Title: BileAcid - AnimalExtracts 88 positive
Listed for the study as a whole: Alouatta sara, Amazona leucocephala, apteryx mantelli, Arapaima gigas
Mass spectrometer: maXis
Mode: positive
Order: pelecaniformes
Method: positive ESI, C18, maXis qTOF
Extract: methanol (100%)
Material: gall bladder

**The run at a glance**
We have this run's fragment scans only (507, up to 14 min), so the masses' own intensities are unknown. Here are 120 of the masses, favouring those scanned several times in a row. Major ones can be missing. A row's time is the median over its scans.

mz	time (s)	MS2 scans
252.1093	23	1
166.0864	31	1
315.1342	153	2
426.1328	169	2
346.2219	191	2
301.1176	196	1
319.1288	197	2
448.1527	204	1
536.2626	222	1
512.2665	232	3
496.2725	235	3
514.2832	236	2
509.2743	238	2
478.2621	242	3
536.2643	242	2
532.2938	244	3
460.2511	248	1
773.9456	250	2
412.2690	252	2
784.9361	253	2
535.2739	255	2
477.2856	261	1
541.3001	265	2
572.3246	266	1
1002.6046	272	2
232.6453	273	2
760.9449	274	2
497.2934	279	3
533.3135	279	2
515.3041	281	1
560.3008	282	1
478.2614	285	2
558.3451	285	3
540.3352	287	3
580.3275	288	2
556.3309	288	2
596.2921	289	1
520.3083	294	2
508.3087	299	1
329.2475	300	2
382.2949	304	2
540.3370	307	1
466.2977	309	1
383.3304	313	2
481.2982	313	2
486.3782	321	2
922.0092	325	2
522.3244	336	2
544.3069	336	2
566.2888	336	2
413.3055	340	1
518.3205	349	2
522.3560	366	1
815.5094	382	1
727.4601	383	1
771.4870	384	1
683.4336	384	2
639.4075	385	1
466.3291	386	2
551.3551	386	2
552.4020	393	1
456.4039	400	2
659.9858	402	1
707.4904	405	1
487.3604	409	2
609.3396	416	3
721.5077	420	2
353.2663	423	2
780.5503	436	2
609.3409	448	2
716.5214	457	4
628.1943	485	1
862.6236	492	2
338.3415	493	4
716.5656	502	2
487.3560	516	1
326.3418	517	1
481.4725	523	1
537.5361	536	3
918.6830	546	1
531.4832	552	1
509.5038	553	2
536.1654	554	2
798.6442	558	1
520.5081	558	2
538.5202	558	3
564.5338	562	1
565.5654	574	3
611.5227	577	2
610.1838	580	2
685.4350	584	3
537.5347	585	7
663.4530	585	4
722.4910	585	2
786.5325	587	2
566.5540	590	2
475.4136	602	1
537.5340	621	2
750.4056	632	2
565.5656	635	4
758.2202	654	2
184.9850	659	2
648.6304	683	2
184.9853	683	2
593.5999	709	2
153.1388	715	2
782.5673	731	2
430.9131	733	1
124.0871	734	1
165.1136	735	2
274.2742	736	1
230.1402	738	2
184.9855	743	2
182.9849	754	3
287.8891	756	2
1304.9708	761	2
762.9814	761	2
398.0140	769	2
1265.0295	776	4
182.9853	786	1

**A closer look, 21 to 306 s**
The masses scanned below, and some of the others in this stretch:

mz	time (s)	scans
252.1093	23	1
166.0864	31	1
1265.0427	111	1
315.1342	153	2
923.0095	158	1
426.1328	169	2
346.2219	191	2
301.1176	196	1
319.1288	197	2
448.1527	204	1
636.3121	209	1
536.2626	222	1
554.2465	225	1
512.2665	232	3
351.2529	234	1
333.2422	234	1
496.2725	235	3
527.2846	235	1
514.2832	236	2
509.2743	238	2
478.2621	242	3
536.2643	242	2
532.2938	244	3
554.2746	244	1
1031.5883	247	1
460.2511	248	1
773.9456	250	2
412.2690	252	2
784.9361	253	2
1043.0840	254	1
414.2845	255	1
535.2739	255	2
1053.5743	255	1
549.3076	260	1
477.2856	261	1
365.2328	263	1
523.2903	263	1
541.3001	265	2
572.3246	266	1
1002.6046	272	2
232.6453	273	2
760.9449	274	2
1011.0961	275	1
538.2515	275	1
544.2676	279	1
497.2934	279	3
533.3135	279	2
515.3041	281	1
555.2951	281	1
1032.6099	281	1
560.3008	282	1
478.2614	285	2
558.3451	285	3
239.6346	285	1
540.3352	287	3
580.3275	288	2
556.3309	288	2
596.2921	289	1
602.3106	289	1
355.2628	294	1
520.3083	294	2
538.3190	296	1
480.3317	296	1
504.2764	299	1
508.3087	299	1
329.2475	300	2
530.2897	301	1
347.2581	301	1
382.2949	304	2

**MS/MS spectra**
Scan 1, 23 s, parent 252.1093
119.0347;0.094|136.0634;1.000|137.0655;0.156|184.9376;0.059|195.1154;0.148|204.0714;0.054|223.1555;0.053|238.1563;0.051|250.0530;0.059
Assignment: Unknown.

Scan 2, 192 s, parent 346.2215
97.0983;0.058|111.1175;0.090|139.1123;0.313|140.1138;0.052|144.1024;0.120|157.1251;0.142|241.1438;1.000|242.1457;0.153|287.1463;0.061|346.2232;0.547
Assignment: Candidate ion formulas, none certain: C17H32NO6+, score 0.56. If C17H32NO6+: peaks explained: 241.1438 C13H21O4+, 144.1024 C7H14NO2+, 139.1123 C9H15O+, 111.1175 C8H15+.

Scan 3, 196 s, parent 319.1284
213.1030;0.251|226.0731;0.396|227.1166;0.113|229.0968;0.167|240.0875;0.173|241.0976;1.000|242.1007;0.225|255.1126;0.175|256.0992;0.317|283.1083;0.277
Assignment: C16H19N2O5+; most likely C16H18N2O5 as [M+H]+. No structure assigned. (p = 0.94).
Ranked candidates for C16H18N2O5 [M+H]+: C=CC1=C(C)C(O)(C=C2NC(=O)C(CCC(=O)O)=C2C)NC1=O: 10% | C=CC1=C(C)C(=O)NC1(O)C=C1NC(=O)C(CCC(=O)O)=C1C: 8% | C=CC1=C(C)C(=O)NC1=CC1(O)NC(=O)C(CCC(=O)O)=C1C: 5% | not listed: 77%
Annotated peaks: m/z 213.1030 C13H13N2O+ (C3H6O4 lost) | m/z 226.0731 C13H10N2O2+• | m/z 229.0968 C13H13N2O2+ (C3H6O3 lost) | m/z 240.0875 C11H14NO5+ (C5H5N lost) | m/z 241.0976 C14H13N2O2+ (C2H6O3 lost) | m/z 255.1126 C15H15N2O2+ (CH2O2 + H2O lost) | m/z 283.1083 C16H15N2O3+ (2 H2O lost)

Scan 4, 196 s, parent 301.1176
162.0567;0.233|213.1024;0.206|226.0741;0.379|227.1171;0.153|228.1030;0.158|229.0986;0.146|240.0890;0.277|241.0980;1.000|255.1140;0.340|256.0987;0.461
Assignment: Composition C16H17N2O4+; not identified further. Another ion of the same compound would help confirm this. (p = 0.91).
Annotated peaks: m/z 213.1024 C13H13N2O+ (C3H4O3 lost) | m/z 226.0741 C13H10N2O2+• | m/z 227.1171 C14H15N2O+ (C2H2O3 lost) | m/z 240.0890 C14H12N2O2+• | m/z 241.0980 C14H13N2O2+ (C2H4O2 lost)

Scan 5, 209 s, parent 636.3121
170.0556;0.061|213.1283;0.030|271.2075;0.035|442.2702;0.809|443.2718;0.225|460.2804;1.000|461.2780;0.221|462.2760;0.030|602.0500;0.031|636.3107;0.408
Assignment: Neutral losses: C6H8O6 to 460.2804. By mass alone: 170.0556 C6H8N3O3+.

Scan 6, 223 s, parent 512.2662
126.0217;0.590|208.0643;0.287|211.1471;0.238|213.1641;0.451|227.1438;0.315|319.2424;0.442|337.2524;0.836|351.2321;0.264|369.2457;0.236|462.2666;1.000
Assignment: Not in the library, but it fragments like Taurocholic acid (CC(CCC(=O)NCCS(=O)(=O)O)C1CCC2C3C(O)CC4CC(O)CCC4(C)C3CC(O)C12C) offset by -4.0313 = -H4. So [M+H]+ of C26H41NO7S. Likely change: four fewer hydrogens (two more double bonds or rings). The formula is firmer than the structure.
Annotated peaks: m/z 126.0217 C2H8NO3S+ | m/z 208.0643 C7H14NO4S+ | m/z 211.1471 C16H19+ | m/z 213.1641 C16H21+ | m/z 227.1438 C16H19O+ | m/z 319.2424 C24H31+ | m/z 337.2524 C24H33O+

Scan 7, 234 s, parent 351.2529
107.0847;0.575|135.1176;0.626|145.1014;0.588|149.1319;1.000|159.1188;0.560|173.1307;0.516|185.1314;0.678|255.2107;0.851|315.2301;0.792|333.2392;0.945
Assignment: Best ion formula, uncertain: C21H35O4+. Another ion of the same compound would help confirm this.

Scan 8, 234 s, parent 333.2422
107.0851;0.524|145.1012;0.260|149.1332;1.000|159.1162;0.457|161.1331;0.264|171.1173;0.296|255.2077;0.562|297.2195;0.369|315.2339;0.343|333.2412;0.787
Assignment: Composition C21H33O3+; not identified further. (p = 1.00).
Ranked candidates for C21H32O3 [M+H]+: Alfaxalone, CC(=O)C1CCC2C3CCC4CC(O)CCC4(C)C3C(=O)CC12C: 11% | etienic acid methyl ester, COC(=O)C1CCC2C3CC=C4CC(O)CCC4(C)C3CCC12C: 3% | not listed: 86%
Annotated peaks: m/z 107.0851 C8H11+ | m/z 145.1012 C11H13+ (C10H20O3 lost) | m/z 149.1332 C11H17+ (C10H16O3 lost) | m/z 159.1162 C12H15+ (C9H18O3 lost) | m/z 161.1331 C12H17+ (C9H16O3 lost) | m/z 171.1173 C13H15+ (C8H18O3 lost) | m/z 333.2412 C21H33O3+ precursor

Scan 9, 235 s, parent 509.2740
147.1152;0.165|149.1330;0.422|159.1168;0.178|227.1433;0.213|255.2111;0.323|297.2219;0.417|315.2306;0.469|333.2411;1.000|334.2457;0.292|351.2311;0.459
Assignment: Best ion formula, uncertain: C27H41O9+. (p = 0.90).
Annotated peaks: m/z 149.1330 C11H17+ | m/z 159.1168 C12H15+ | m/z 227.1433 C16H19O+ | m/z 255.2111 C19H27+ | m/z 297.2219 C21H29O+ | m/z 315.2306 C21H31O2+ (C6H10O7 lost) | m/z 333.2411 C21H33O3+ (C6H8O6 lost) | m/z 351.2311 C24H31O2+

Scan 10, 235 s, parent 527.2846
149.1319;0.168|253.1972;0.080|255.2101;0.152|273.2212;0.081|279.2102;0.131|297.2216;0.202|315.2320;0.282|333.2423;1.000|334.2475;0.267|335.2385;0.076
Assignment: C27H43O10+; most likely C27H42O10 as [M+H]+. No structure assigned. (p = 0.84). Class: Steroids and steroid derivatives.
Ranked candidates for C27H42O10 [M+H]+: CC12CC(=O)C3C(CCC4CC(OC5OC(C(=O)O)C(O)C(O)C5O)CCC43C)C1CCC2C(O)CO: 19% | CC12CCC(O)CC1CCC1C2CCC2(C)C1CCC2(O)C(=O)COC1OC(C(=O)O)C(O)C(O)C1O: 4% | not listed: 77%
Annotated peaks: m/z 149.1319 C11H17+ | m/z 255.2101 C19H27+ | m/z 273.2212 C19H29O+ | m/z 279.2102 C21H27+ | m/z 297.2216 C21H29O+ | m/z 315.2320 C21H31O2+ | m/z 333.2423 C21H33O3+ (C6H10O7 lost)

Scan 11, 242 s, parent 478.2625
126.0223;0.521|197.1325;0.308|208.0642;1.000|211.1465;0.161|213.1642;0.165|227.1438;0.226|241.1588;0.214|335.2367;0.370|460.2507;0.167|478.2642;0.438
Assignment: Composition C26H40NO5S+; not identified further. (p = 1.00). Class: Steroids and steroid derivatives.
Annotated peaks: m/z 126.0223 C2H8NO3S+ | m/z 197.1325 C15H17+ | m/z 208.0642 C7H14NO4S+ | m/z 213.1642 C16H21+ | m/z 227.1438 C16H19O+ | m/z 241.1588 C17H21O+ | m/z 335.2367 C24H31O+ | m/z 460.2507 C26H38NO4S+ (H2O lost) | m/z 478.2642 C26H40NO5S+ precursor

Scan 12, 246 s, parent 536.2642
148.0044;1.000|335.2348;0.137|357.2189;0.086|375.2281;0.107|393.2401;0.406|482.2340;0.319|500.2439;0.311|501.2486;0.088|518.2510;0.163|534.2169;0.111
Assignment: Composition C26H43NNaO7S+; not identified further. (p = 0.98). Class: Steroids and steroid derivatives.
Annotated peaks: m/z 148.0044 C2H7NNaO3S+ | m/z 335.2348 C22H32NaO+

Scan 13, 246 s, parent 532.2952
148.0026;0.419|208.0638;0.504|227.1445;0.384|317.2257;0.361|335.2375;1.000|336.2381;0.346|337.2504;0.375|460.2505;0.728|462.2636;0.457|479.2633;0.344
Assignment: C26H46NO8S+; most likely C26H45NO8S as [M+H]+. No structure assigned. (p = 0.92).
Ranked candidates for C26H45NO8S [M+H]+: CC(CCC(=O)NCCS(=O)(=O)O)C1CCC2C3C(O)CC4C(O)C(O)CCC4(C)C3CC(O)C12C: 5% | CC(CCC(=O)NCCS(=O)(=O)O)C1CCC2C3C(O)C(O)C4CC(O)CCC4(C)C3CC(O)C12C (in silico): 4% | CC(CCC(=O)NCCS(=O)(=O)O)C1CCC2(O)C3C(O)CC4CC(O)CC(O)C4(C)C3CCC12C: 4% | not listed: 87%
Annotated peaks: m/z 208.0638 C7H14NO4S+ | m/z 317.2257 C24H29+ | m/z 335.2375 C24H31O+ | m/z 460.2505 C26H38NO4S+

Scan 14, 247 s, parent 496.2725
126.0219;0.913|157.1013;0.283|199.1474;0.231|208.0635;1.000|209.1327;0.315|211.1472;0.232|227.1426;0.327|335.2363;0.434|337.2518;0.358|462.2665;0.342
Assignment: Composition C26H42NO6S+; not identified further. (p = 1.00). Class: Steroids and steroid derivatives.
Annotated peaks: m/z 126.0219 C2H8NO3S+ | m/z 157.1013 C12H13+ | m/z 199.1474 C15H19+ | m/z 208.0635 C7H14NO4S+ | m/z 209.1327 C16H17+ | m/z 211.1472 C16H19+ | m/z 227.1426 C16H19O+ | m/z 335.2363 C24H31O+ | m/z 337.2518 C24H33O+

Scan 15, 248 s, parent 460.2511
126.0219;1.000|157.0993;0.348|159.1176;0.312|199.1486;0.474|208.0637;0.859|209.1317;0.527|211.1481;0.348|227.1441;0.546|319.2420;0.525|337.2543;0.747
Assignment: No annotation.

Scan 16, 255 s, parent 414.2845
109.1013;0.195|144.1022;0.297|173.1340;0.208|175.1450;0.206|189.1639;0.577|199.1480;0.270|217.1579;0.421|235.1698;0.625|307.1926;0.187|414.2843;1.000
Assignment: Best ion formula, uncertain: C22H40NO6+. (p = 0.56).
Annotated peaks: m/z 109.1013 C8H13+ | m/z 144.1022 C7H14NO2+ | m/z 189.1639 C14H21+ | m/z 199.1480 C15H19+ | m/z 217.1579 C15H21O+ | m/z 235.1698 C15H23O2+ (C7H17NO4 lost) | m/z 414.2843 C22H40NO6+ precursor

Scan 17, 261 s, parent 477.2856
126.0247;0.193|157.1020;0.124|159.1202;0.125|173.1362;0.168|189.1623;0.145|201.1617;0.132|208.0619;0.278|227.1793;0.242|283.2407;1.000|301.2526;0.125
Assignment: Neutral losses: C6H8O6 to 301.2526.

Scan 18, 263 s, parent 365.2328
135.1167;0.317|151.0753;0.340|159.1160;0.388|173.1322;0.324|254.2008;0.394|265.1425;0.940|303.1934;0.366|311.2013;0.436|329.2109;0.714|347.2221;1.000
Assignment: C21H33O5+; most likely C21H32O5 as [M+H]+. No structure assigned. (p = 0.78).
Annotated peaks: m/z 135.1167 C10H15+ | m/z 151.0753 C9H11O2+ | m/z 159.1160 C12H15+ | m/z 173.1322 C13H17+ (C8H16O5 lost) | m/z 265.1425 C15H21O4+ (C6H12O lost) | m/z 311.2013 C21H27O2+ (3 H2O lost) | m/z 329.2109 C21H29O3+ (2 H2O lost) | m/z 347.2221 C21H31O4+ (H2O lost)

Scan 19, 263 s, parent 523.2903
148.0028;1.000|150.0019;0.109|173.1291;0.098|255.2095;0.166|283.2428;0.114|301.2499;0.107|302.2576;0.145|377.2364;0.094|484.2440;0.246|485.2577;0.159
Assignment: Composition C28H43O9+; not identified further. Another ion of the same compound would help confirm this. Some main peaks are unassigned, so the spectrum may be mixed.

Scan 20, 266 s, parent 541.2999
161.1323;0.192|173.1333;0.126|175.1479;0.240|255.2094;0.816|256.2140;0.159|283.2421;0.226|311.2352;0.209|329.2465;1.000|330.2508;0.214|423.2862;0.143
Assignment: C28H45O10+; most likely C28H44O10 as [M+H]+. No structure assigned. (p = 0.77). Class: Steroids and steroid derivatives.
Annotated peaks: m/z 161.1323 C12H17+ | m/z 173.1333 C13H17+ | m/z 175.1479 C13H19+ | m/z 283.2421 C21H31+ | m/z 329.2465 C22H33O2+

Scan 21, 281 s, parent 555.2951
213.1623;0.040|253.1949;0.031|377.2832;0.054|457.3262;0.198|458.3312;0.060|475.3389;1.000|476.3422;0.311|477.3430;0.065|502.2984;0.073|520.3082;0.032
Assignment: C27H48NaO8S+; most likely C27H48O8S as [M+Na]+. No structure assigned. (p = 0.96). Class: Steroids and steroid derivatives.
Annotated peaks: m/z 377.2832 C22H42NaOS+ (C5H6O7 lost) | m/z 475.3389 C27H48NaO5+ (SO3 lost)

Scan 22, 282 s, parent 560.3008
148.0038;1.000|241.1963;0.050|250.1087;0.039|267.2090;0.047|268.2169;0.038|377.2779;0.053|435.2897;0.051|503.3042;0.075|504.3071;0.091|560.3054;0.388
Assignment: Best ion formula, uncertain: C29H47NNaO6S+. (p = 0.76).
Annotated peaks: m/z 435.2897 C24H44NaO3S+ (C5H3NO3 lost) | m/z 560.3054 C29H47NNaO6S+ precursor

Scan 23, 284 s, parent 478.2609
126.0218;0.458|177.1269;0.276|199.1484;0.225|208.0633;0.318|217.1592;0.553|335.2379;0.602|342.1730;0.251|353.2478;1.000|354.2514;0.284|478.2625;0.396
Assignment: C26H40NO5S+; most likely C26H39NO5S as [M+H]+. No structure assigned. (p = 0.91). Class: Steroids and steroid derivatives.
Ranked candidates: CC(CCC(=O)NCCS(=O)(=O)O)C1CCC2C3C=CC4=CC(=O)CCC4(C)C3CCC12C as [M+H]+ (in silico): 17% | CC(CCC(=O)NCCS(=O)(=O)O)C1CCC2C3C(O)CC4=CC(=O)CCC4(C)C3CCC12C as [M+H-H2O]+: 6% | not listed: 77%
Annotated peaks: m/z 126.0218 C2H8NO3S+ | m/z 177.1269 C12H17O+ | m/z 199.1484 C15H19+ | m/z 208.0633 C7H14NO4S+ | m/z 217.1592 C15H21O+ | m/z 335.2379 C24H31O+ | m/z 342.1730 C17H28NO4S+ (C9H12O lost) | m/z 353.2478 C24H33O2+ (C2H7NO3S lost) | m/z 478.2625 C26H40NO5S+ precursor

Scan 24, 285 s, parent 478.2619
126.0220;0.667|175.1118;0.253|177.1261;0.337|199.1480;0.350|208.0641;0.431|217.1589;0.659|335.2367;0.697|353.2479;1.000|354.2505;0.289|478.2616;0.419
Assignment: C26H40NO5S+; most likely C26H39NO5S as [M+H]+. No structure assigned. (p = 0.92). Class: Steroids and steroid derivatives.
Ranked candidates: CC(CCC(=O)NCCS(=O)(=O)O)C1CCC2C3C=CC4=CC(=O)CCC4(C)C3CCC12C as [M+H]+ (in silico): 17% | CC(CCC(=O)NCCS(=O)(=O)O)C1CCC2C3C(O)CC4=CC(=O)CCC4(C)C3CCC12C as [M+H-H2O]+: 6% | not listed: 77%
Annotated peaks: m/z 126.0220 C2H8NO3S+ | m/z 175.1118 C12H15O+ | m/z 199.1480 C15H19+ | m/z 208.0641 C7H14NO4S+ | m/z 217.1589 C15H21O+ | m/z 335.2367 C24H31O+ | m/z 353.2479 C24H33O2+ (C2H7NO3S lost) | m/z 478.2616 C26H40NO5S+ precursor

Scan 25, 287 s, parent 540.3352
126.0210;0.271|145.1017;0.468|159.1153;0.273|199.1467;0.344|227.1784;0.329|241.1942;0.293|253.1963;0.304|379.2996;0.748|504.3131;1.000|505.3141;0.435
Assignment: Composition C29H50NO6S+; not identified further. (p = 0.99).
Annotated peaks: m/z 126.0210 C2H8NO3S+ | m/z 145.1017 C11H13+ | m/z 241.1942 C18H25+ | m/z 379.2996 C27H39O+ | m/z 504.3131 C29H46NO4S+ (2 H2O lost)

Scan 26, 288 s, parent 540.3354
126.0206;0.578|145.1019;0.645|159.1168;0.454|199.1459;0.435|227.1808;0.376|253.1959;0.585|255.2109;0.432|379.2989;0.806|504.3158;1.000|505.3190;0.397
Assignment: Composition C29H50NO6S+; not identified further. (p = 0.99). Class: Steroids and steroid derivatives.
Ranked candidates for C29H51NO7S [M+H-H2O]+: CC(CCCC(C)C1CCC2C3C(O)CC4CC(O)CCC4(C)C3CC(O)C12C)C(=O)NCCS(=O)(=O)O: 26% | not listed: 74%
Annotated peaks: m/z 145.1019 C11H13+ | m/z 159.1168 C12H15+ | m/z 253.1959 C19H25+ | m/z 255.2109 C19H27+ | m/z 379.2989 C27H39O+ | m/z 504.3158 C29H46NO4S+ (2 H2O lost)

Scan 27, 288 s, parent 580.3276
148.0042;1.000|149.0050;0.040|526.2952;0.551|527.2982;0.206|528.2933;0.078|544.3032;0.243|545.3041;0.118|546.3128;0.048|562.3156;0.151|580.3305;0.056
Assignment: C29H51NNaO7S+; most likely C29H51NO7S as [M+Na]+. No structure assigned. (p = 0.97). Class: Steroids and steroid derivatives.
Annotated peaks: m/z 148.0042 C2H7NNaO3S+ | m/z 562.3156 C29H49NNaO6S+ (H2O lost) | m/z 580.3305 C29H51NNaO7S+ precursor

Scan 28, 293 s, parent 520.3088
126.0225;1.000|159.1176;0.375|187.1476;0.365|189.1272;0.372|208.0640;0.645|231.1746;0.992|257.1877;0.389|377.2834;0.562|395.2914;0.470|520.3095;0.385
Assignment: Composition C29H46NO5S+; not identified further. (p = 0.92).
Annotated peaks: m/z 126.0225 C2H8NO3S+ | m/z 159.1176 C12H15+ | m/z 187.1476 C14H19+ | m/z 189.1272 C13H17O+ | m/z 208.0640 C7H14NO4S+ | m/z 231.1746 C16H23O+ | m/z 377.2834 C27H37O+ | m/z 520.3095 C29H46NO5S+ precursor

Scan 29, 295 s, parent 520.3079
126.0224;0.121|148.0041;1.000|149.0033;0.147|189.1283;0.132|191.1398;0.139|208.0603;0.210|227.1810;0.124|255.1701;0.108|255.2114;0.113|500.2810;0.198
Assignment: Composition C29H46NO5S+; not identified further. A better scan would help confirm this.

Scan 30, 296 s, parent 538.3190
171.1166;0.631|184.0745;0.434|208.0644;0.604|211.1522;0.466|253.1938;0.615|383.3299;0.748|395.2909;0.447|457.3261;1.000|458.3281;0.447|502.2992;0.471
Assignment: Neutral losses: 2 H2O to 502.2992. By mass alone: 171.1166 C13H15+.

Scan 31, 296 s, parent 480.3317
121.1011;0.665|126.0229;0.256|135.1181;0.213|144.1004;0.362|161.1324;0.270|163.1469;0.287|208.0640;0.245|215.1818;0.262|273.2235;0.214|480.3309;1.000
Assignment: Composition C27H46NO6+; not identified further.

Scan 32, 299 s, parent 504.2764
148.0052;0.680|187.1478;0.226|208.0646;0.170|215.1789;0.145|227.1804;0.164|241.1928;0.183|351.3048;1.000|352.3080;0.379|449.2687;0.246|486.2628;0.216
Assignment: Not annotated.

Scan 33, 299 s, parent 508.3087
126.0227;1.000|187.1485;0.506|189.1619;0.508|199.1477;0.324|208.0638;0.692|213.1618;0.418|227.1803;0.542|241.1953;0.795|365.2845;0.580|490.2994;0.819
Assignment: Composition C28H46NO5S+; not identified further. (p = 0.99).
Ranked candidates for C28H49NO7S [M+H-2H2O]+: CCC1C(O)C2C3CCC(C(C)CCC(=O)NCCS(=O)(=O)O)C3(C)CC(O)C2C2(C)CCC(O)CC12: 6% | CCC1C(O)C2C(CC(O)C3(C)C(C(C)CCC(=O)NCCS(=O)(=O)O)CCC23)C2(C)CCC(O)CC12 (in silico): 4% | not listed: 90%
Annotated peaks: m/z 126.0227 C2H8NO3S+ | m/z 187.1485 C14H19+ | m/z 199.1477 C15H19+ | m/z 208.0638 C7H14NO4S+ | m/z 227.1803 C17H23+ | m/z 241.1953 C18H25+ | m/z 365.2845 C26H37O+ | m/z 490.2994 C28H44NO4S+ (H2O lost)

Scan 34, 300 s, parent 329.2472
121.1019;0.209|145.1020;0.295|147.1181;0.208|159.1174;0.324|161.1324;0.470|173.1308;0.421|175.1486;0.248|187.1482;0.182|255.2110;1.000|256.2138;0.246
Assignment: Composition C22H33O2+; not identified further. (p = 1.00). Class: Steroids and steroid derivatives.
Annotated peaks: m/z 121.1019 C9H13+ | m/z 145.1020 C11H13+ (C11H20O2 lost) | m/z 159.1174 C12H15+ (C10H18O2 lost) | m/z 161.1324 C12H17+ (C10H16O2 lost) | m/z 175.1486 C13H19+ (C9H14O2 lost) | m/z 187.1482 C14H19+ (C8H14O2 lost) | m/z 255.2110 C19H27+ (C3H6O2 lost)

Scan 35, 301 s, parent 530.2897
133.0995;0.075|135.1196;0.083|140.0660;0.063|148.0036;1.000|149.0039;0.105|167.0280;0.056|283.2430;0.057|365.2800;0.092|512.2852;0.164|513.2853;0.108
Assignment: Best ion formula, uncertain: C28H45NNaO5S+. (p = 0.56).
Annotated peaks: m/z 149.0039 C6H6NaOS+ | m/z 283.2430 C21H31+ | m/z 365.2800 C24H38NaO+ (C4H7NO4S lost)

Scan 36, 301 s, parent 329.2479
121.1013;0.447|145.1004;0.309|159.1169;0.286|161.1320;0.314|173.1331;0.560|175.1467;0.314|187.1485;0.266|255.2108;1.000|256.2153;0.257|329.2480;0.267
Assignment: Composition C22H33O2+; not identified further. (p = 1.00).
Annotated peaks: m/z 121.1013 C9H13+ | m/z 145.1004 C11H13+ (C11H20O2 lost) | m/z 159.1169 C12H15+ (C10H18O2 lost) | m/z 161.1320 C12H17+ (C10H16O2 lost) | m/z 173.1331 C13H17+ (C9H16O2 lost) | m/z 187.1485 C14H19+ (C8H14O2 lost) | m/z 255.2108 C19H27+ (C3H6O2 lost) | m/z 329.2480 C22H33O2+ precursor

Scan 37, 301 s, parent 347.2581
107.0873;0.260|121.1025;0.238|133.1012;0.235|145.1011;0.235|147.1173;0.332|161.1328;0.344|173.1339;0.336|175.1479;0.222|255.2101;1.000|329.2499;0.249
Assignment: Composition C22H35O3+; not identified further. (p = 1.00). Class: Steroids and steroid derivatives.
Ranked candidates: CC1C(=O)OC2CC3C4CCC5CC(O)CCC5(C)C4CCC3(C)C21 as [M+H]+: 13% | Dinordeoxycholic acid, CC(C(=O)O)C1CCC2C3CCC4CC(O)CCC4(C)C3CC(O)C12C as [M+H-H2O]+: 6% | Bis-nor-chenodeoxycholic-acid, CC(C(=O)O)C1CCC2C3C(O)CC4CC(O)CCC4(C)C3CCC12C as [M+H-H2O]+: 4% | not listed: 77%
Annotated peaks: m/z 133.1012 C10H13+ | m/z 145.1011 C11H13+ | m/z 147.1173 C11H15+ | m/z 161.1328 C12H17+ (C10H18O3 lost) | m/z 175.1479 C13H19+ (C9H16O3 lost) | m/z 255.2101 C19H27+ (C3H8O3 lost)

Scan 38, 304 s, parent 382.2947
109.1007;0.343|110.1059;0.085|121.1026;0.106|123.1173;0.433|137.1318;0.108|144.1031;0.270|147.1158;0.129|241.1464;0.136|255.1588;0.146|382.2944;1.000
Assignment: Best ion formula, uncertain: C22H40NO4+. A better scan would help confirm this. (p = 0.78).
Annotated peaks: m/z 109.1007 C8H13+ | m/z 123.1173 C9H15+ | m/z 137.1318 C10H17+ | m/z 147.1158 C11H15+ | m/z 255.1588 C14H23O4+ (C8H17N lost) | m/z 382.2944 C22H40NO4+ precursor

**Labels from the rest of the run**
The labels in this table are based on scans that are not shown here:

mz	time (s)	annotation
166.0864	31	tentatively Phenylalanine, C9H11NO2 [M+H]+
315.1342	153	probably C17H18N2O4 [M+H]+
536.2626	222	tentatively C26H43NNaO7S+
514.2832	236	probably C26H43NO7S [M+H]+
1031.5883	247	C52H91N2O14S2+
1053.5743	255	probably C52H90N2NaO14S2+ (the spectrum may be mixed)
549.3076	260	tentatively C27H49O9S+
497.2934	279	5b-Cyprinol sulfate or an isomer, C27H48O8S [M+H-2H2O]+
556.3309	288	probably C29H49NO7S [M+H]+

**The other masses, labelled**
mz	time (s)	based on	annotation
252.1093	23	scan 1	unknown
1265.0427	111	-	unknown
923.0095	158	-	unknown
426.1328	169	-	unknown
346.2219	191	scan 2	unknown
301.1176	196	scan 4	probably C16H17N2O4+
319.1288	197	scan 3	probably C16H18N2O5 [M+H]+
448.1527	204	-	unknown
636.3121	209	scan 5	unknown
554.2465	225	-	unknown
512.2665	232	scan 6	probably C26H41NO7S [M+H]+
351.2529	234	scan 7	tentatively C21H35O4+
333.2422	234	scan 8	C21H33O3+
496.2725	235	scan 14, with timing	probably [M+H-H2O]+ of the molecule that gives 514.2832 (C26H43NO7S)
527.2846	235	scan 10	probably C27H42O10 [M+H]+
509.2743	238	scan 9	tentatively C27H41O9+
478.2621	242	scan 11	C26H40NO5S+
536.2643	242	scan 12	C26H43NNaO7S+
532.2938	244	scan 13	probably C26H45NO8S [M+H]+
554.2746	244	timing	probably [M+Na]+ of the molecule that gives 532.2938 (C26H45NO8S)
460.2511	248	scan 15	unknown
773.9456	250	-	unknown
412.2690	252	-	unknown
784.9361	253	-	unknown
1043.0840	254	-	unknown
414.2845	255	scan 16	tentatively C22H40NO6+
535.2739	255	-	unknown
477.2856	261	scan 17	unknown
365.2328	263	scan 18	probably C21H32O5 [M+H]+
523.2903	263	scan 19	probably C28H43O9+ (the spectrum may be mixed)
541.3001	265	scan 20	probably C28H44O10 [M+H]+
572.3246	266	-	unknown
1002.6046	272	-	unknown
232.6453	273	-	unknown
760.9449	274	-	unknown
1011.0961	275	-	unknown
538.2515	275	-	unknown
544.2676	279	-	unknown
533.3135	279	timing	probably [M+H]+ of the molecule that gives 555.2951 (C27H48O8S)
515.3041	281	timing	probably [M+H-H2O]+ of the molecule that gives 497.2934 (5b-Cyprinol sulfate or an isomer)
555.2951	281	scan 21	probably C27H48O8S [M+Na]+
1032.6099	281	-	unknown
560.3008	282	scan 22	tentatively C29H47NNaO6S+
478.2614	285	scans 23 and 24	probably C26H39NO5S [M+H]+
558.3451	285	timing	probably [M+H]+ of the molecule that gives 580.3275 (C29H51NO7S)
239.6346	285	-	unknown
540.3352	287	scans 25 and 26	C29H50NO6S+
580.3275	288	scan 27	probably C29H51NO7S [M+Na]+
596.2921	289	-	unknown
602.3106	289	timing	probably [M+2Na-H]+ of the molecule that gives 580.3275 (C29H51NO7S)
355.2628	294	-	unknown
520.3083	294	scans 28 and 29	C29H46NO5S+
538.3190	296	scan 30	unknown
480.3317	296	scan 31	probably C27H46NO6+
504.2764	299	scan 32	unknown
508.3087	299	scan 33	C28H46NO5S+
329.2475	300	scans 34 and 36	C22H33O2+
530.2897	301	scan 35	tentatively C28H45NNaO5S+
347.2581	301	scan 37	C22H35O3+
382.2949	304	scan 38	tentatively C22H40NO4+

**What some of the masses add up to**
- At 236 s, 2 masses probably come from one molecule, C26H43NO7S: 514.2832 [M+H]+ and 496.2725 [M+H-H2O]+.
- At 244 s, 2 masses probably come from one molecule, C26H45NO8S: 532.2938 [M+H]+ and 554.2746 [M+Na]+.
- At 279 s, 2 masses probably come from one molecule, 5b-Cyprinol sulfate or an isomer (C27H48O8S): 497.2934 [M+H-2H2O]+ and 515.3041 [M+H-H2O]+.
- At 281 s, 2 masses probably come from one molecule, C27H48O8S: 555.2951 [M+Na]+ and 533.3135 [M+H]+.
- At 288 s, 3 masses probably come from one molecule, C29H51NO7S: 580.3275 [M+Na]+, 558.3451 [M+H]+ and 602.3106 [M+2Na-H]+.